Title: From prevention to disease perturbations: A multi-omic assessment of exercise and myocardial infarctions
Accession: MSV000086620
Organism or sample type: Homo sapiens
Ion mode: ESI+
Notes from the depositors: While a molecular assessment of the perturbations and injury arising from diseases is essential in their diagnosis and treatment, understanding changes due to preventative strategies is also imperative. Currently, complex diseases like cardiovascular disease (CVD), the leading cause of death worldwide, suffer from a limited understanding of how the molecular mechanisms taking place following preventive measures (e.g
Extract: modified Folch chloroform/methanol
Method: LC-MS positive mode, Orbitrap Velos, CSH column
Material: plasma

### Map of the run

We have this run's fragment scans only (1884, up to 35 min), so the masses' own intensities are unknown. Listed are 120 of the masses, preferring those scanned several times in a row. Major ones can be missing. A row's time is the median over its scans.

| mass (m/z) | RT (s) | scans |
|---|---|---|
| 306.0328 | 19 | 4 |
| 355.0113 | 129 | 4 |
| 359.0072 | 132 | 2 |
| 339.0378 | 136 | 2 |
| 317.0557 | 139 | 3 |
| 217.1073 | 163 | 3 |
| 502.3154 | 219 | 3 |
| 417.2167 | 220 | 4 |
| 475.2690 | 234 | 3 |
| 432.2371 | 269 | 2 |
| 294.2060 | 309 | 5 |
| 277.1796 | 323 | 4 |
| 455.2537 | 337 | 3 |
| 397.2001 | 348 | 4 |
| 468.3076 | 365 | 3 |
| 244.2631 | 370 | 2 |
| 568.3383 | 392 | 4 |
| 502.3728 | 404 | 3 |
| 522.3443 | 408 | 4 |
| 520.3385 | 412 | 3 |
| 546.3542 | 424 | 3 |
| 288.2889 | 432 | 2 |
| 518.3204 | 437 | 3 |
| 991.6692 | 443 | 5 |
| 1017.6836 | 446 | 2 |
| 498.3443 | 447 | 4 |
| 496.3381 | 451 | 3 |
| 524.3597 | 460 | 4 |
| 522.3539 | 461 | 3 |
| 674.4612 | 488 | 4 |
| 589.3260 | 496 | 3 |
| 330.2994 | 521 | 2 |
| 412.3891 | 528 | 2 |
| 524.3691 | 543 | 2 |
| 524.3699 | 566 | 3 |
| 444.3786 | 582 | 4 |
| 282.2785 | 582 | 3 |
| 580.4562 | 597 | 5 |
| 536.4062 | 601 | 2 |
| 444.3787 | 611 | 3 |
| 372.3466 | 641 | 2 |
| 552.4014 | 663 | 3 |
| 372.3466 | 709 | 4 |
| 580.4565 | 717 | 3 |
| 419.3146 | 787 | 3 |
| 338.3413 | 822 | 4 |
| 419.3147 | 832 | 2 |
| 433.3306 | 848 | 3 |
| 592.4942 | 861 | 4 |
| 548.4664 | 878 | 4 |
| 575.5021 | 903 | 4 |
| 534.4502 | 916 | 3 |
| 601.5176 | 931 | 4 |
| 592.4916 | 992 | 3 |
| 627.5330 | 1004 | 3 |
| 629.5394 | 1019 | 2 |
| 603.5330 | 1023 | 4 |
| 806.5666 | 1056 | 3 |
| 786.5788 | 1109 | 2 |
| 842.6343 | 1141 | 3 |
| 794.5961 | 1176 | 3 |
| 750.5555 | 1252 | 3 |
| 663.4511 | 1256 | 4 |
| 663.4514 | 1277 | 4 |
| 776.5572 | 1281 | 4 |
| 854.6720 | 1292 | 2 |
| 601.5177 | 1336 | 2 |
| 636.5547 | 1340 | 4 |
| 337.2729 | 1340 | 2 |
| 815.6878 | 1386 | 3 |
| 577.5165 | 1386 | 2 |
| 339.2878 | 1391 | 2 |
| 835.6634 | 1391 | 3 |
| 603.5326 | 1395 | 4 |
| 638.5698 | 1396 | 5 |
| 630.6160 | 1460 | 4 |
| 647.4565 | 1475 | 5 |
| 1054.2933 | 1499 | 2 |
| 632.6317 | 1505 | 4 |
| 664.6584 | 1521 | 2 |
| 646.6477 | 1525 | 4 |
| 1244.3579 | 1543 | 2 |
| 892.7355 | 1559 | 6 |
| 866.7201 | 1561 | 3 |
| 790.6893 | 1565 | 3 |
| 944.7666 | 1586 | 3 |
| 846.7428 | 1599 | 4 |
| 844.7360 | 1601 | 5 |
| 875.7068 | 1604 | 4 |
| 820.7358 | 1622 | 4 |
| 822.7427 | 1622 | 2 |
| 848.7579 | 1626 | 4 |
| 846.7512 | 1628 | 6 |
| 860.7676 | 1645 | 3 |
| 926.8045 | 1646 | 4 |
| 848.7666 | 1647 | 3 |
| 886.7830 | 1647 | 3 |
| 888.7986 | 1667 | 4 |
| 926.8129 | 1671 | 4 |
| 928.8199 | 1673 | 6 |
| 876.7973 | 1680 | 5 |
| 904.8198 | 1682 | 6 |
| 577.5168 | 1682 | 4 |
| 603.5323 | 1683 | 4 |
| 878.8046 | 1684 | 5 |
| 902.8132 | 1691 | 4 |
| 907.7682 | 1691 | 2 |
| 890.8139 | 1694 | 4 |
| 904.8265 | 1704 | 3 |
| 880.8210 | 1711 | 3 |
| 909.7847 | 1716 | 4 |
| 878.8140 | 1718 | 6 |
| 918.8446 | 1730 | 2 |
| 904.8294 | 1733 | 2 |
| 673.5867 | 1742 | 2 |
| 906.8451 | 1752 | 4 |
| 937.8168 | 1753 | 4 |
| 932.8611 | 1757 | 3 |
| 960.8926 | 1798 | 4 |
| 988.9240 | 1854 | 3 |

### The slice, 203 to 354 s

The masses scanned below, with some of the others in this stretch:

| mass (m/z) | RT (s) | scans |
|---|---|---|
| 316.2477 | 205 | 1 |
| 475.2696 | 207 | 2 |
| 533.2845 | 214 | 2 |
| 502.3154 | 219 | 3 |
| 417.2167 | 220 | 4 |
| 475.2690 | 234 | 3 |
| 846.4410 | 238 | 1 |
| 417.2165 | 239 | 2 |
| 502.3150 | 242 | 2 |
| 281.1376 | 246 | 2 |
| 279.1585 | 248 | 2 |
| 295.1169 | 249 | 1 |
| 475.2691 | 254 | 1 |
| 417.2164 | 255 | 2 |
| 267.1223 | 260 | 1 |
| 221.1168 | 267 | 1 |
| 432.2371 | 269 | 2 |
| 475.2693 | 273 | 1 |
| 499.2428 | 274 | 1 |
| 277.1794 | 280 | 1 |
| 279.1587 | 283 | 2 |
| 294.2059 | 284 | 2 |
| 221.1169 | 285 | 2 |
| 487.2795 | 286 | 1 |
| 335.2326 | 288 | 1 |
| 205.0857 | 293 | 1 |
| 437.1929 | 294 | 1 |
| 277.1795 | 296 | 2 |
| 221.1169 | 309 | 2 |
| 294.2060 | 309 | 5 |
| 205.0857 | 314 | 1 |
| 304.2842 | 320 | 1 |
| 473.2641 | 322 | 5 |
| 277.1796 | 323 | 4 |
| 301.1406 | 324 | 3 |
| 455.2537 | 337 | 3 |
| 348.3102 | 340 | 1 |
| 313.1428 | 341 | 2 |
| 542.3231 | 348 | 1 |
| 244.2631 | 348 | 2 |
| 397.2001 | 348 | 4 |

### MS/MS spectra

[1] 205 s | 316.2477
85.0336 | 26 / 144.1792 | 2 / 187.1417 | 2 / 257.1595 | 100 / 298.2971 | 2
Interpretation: Best ion formula, uncertain: C17H34NO4+. Some main peaks are unassigned, so the spectrum may be mixed.

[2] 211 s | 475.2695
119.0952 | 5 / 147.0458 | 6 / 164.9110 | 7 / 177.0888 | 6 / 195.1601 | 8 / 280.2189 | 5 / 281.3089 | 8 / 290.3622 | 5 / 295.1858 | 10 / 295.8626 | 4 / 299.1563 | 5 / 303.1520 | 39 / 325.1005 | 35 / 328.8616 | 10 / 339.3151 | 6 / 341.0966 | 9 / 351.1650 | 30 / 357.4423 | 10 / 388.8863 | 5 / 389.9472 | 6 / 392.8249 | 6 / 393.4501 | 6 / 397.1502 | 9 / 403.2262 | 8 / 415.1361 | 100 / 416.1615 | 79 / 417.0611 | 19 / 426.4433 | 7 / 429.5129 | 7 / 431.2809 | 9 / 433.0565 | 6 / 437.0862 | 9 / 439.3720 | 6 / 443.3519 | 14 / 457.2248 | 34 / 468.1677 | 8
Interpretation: Best ion formula, uncertain: C28H35N4O3+. This scan alone may not settle the call. Some main peaks are unassigned, so the spectrum may be mixed.

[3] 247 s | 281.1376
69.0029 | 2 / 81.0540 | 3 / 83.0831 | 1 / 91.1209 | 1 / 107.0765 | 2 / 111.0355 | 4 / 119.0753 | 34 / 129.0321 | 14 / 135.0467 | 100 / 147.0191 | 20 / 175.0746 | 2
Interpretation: Composition C15H21O5+; not identified further. This scan alone may not settle the call. Some main peaks are unassigned, so the spectrum may be mixed.

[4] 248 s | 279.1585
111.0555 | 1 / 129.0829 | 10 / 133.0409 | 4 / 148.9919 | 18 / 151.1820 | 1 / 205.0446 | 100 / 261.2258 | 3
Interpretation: Composition C16H23O4+; not identified further. This scan alone may not settle the call. Some main peaks are unassigned, so the spectrum may be mixed.

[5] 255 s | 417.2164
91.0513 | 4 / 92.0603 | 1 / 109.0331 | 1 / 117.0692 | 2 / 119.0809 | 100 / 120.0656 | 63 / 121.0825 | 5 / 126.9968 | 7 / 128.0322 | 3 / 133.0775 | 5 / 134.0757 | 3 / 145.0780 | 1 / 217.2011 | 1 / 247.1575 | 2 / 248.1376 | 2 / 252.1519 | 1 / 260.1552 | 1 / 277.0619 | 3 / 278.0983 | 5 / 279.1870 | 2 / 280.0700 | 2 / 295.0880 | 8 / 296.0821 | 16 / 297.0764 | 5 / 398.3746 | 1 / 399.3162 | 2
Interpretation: By mass alone: 120.0656 C4H10NO3+, 119.0809 C4H11N2O2+.

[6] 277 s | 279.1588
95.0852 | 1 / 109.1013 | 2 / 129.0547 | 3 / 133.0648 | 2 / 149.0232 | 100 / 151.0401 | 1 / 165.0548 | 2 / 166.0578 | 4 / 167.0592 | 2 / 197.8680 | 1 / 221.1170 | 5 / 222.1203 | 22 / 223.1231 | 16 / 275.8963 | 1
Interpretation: C16H23O4+; most likely C16H22O4 as [M+H]+. No structure assigned. Confidence 0.87. Likely class: Benzene and substituted derivatives.
Possible structures for C16H22O4 [M+H]+ (probability):
  0.14 Dibutyl phthalate, CCCCOC(=O)c1ccccc1C(=O)OCCCC
  0.05 Diisobutyl phthalate, CC(C)COC(=O)c1ccccc1C(=O)OCC(C)C
  0.04 Octyl hydrogen phthalate, CCCCCCCCOC(=O)c1ccccc1C(=O)O
  0.77 something else
Assigned peaks:
  149.0232 C8H5O3+
  221.1170 C13H17O3+ loss of C3H6O

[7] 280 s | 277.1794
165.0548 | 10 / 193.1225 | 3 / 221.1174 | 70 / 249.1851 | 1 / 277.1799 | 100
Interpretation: C17H25O3+; most likely C17H24O3 as [M+H]+. No structure assigned. Confidence 0.82.
Assigned peaks:
  165.0548 C9H9O3+
  221.1174 C13H17O3+ loss of C4H8
  277.1799 precursor

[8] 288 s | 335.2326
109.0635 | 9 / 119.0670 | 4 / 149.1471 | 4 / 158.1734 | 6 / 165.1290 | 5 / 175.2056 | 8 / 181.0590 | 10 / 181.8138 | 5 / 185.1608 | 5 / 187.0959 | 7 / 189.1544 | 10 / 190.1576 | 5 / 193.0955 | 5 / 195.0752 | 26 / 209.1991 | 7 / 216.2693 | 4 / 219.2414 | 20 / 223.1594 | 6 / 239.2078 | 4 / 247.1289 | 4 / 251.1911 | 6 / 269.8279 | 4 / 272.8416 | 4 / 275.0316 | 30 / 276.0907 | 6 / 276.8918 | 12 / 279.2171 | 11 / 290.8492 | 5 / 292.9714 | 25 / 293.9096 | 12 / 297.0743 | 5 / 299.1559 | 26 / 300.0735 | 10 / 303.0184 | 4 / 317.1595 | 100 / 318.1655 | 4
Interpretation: Best ion formula, uncertain: C19H31N2O3+. This scan alone may not settle the call. Some main peaks are unassigned, so the spectrum may be mixed.

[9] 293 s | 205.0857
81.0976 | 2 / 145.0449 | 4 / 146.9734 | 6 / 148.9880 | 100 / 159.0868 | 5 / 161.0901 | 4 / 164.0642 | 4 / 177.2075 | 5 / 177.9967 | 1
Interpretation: Best ion formula, uncertain: C12H13O3+. This scan alone may not settle the call. Some main peaks are unassigned, so the spectrum may be mixed.

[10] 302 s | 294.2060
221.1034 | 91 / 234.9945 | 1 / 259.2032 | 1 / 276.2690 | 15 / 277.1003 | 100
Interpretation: Best ion formula, uncertain: C17H28NO3+. Some main peaks are unassigned, so the spectrum may be mixed.

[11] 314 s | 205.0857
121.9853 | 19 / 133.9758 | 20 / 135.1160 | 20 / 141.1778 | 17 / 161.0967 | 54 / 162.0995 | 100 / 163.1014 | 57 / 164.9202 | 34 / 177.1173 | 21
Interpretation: Best ion formula, uncertain: C12H13O3+. This scan alone may not settle the call.

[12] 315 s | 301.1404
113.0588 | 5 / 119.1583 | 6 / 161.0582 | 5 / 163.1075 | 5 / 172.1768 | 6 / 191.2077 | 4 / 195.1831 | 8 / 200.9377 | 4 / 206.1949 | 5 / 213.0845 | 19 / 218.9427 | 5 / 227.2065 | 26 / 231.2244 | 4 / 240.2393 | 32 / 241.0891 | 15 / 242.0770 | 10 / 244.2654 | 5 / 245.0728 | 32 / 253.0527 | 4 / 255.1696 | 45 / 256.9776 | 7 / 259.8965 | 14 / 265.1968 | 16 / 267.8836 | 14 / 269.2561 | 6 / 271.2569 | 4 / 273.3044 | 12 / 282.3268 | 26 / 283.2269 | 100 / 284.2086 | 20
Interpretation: Best ion formula, uncertain: C16H22NaO4+. This ion alone may not settle the call.

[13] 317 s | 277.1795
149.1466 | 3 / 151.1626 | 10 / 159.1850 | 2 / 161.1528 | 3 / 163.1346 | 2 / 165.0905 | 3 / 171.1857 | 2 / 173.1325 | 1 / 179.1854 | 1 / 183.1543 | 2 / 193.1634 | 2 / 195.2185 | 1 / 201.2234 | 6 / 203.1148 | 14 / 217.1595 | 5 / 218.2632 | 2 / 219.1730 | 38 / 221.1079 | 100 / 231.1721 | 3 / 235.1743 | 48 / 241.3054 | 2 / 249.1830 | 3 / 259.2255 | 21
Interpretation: Composition C17H25O3+; not identified further. This scan alone may not settle the call. Some main peaks are unassigned, so the spectrum may be mixed.

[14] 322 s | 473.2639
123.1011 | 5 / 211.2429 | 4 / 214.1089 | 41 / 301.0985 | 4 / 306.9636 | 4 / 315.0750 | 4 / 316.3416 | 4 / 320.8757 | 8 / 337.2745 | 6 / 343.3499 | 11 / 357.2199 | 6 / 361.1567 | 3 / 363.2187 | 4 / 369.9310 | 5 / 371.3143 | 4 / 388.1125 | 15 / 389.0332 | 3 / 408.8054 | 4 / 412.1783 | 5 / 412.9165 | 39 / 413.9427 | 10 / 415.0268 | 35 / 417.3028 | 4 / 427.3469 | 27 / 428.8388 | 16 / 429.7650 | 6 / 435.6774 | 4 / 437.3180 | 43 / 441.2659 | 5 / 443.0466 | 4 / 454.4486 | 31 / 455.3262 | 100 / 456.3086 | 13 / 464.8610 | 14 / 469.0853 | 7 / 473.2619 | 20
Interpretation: Best ion formula, uncertain: C26H37N2O6+. This scan alone may not settle the call. Some main peaks are unassigned, so the spectrum may be mixed.

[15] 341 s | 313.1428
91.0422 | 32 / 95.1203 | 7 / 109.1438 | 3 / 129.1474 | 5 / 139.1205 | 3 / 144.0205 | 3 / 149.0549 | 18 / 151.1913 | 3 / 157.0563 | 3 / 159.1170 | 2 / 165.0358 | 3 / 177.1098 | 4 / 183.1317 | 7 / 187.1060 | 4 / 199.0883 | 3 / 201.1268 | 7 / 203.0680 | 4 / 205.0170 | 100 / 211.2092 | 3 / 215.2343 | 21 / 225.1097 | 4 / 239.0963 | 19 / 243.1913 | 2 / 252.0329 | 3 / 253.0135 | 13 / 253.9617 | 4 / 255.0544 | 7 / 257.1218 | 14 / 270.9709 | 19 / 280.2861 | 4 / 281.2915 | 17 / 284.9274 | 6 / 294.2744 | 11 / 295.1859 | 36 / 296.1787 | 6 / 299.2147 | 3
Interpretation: Best ion formula, uncertain: C19H21O4+. This scan alone may not settle the call. Some main peaks are unassigned, so the spectrum may be mixed.

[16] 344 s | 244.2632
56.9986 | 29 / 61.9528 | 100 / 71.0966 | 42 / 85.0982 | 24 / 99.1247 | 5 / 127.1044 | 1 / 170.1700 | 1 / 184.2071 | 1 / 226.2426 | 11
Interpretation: Best ion formula, uncertain: C15H34NO+. Some main peaks are unassigned, so the spectrum may be mixed.

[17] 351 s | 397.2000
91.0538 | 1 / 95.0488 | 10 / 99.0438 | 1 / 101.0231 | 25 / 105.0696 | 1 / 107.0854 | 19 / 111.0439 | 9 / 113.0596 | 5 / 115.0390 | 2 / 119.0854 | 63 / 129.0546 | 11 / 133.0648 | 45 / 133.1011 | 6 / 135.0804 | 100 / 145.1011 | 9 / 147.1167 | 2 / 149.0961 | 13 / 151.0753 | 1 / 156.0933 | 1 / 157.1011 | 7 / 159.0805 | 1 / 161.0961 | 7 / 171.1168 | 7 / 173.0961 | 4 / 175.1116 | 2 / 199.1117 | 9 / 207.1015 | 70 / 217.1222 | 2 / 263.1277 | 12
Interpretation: Best ion formula, uncertain: C24H29O5+. Confidence 0.58.
Possible structures for C24H30O6 [M+H-H2O]+ (probability):
  0.10 Dimethyldibenzylidene sorbitol, Cc1ccc(C2OC3COC(c4ccc(C)c(C)c4)OC3C(C(O)CO)O2)cc1C
  0.03 Cc1cc(C)cc(C2OC3COC(c4cc(C)cc(C)c4)OC3C(C(O)CO)O2)c1
  0.87 something else
Assigned peaks:
  95.0488 C6H7O+
  101.0231 C4H5O3+
  107.0854 C8H11+
  111.0439 C6H7O2+
  113.0596 C6H9O2+
  119.0854 C9H11+
  129.0546 C6H9O3+
  133.0648 C9H9O+
  133.1011 C10H13+
  135.0804 C9H11O+
  145.1011 C11H13+
  149.0961 C10H13O+
  157.1011 C12H13+
  161.0961 C11H13O+
  171.1168 C13H15+
  173.0961 C12H13O+
  199.1117 C14H15O+
  207.1015 C12H15O3+
  263.1277 C15H19O4+

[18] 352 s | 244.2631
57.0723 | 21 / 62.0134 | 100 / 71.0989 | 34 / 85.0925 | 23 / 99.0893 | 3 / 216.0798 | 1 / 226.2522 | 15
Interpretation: C15H34NO+; most likely C15H33NO as [M+H]+. No structure assigned. Some main peaks are unassigned, so the spectrum may be mixed.

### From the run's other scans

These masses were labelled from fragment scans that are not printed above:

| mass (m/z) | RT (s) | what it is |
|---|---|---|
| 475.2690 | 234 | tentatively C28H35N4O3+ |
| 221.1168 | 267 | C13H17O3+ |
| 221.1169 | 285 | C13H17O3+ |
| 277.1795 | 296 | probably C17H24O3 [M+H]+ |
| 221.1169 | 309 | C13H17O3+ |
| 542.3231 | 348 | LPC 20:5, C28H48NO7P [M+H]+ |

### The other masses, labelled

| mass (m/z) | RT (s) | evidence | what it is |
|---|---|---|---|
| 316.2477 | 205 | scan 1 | tentatively C17H34NO4+ (the spectrum may be mixed) |
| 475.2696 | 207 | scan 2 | tentatively C28H35N4O3+ (the spectrum may be mixed) |
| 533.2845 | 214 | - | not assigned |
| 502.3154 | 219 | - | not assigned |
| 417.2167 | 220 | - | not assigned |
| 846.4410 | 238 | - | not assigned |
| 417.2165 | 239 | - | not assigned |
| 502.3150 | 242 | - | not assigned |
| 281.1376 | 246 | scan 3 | probably C15H21O5+ (the spectrum may be mixed) |
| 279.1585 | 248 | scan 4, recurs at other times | probably C16H23O4+ (the spectrum may be mixed) (perhaps background, or a peak's tail) |
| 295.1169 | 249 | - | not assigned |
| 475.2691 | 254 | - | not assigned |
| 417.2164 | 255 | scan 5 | not assigned |
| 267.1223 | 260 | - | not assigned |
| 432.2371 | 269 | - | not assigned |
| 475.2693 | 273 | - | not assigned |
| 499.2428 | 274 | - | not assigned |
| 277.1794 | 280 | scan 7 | probably C17H24O3 [M+H]+ |
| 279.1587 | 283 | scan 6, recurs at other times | probably C16H22O4 [M+H]+ (perhaps background, or a peak's tail) |
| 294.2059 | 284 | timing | probably [M+NH4]+ of the molecule that gives 277.1794 (C17H24O3) |
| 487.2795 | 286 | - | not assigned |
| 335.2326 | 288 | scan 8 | tentatively C19H31N2O3+ (the spectrum may be mixed) |
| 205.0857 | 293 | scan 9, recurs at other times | tentatively C12H13O3+ (the spectrum may be mixed) (perhaps background, or a peak's tail) |
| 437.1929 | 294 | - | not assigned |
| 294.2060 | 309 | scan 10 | tentatively C17H28NO3+ (the spectrum may be mixed) |
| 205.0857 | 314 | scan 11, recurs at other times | tentatively C12H13O3+ (perhaps background, or a peak's tail) |
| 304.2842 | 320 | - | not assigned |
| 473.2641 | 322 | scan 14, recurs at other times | tentatively C26H37N2O6+ (the spectrum may be mixed) (perhaps background, or a peak's tail) |
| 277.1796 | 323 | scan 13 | probably C17H25O3+ (the spectrum may be mixed) |
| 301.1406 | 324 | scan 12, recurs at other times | tentatively C16H22NaO4+ (perhaps background, or a peak's tail) |
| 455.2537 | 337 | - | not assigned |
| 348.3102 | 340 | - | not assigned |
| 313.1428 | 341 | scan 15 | tentatively C19H21O4+ (the spectrum may be mixed) |
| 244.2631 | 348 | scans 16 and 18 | probably C15H33NO [M+H]+ (the spectrum may be mixed) |
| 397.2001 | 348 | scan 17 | tentatively C24H29O5+ |

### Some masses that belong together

- At 280 s, 2 masses probably come from one molecule, C17H24O3: 277.1794 [M+H]+ and 294.2059 [M+NH4]+.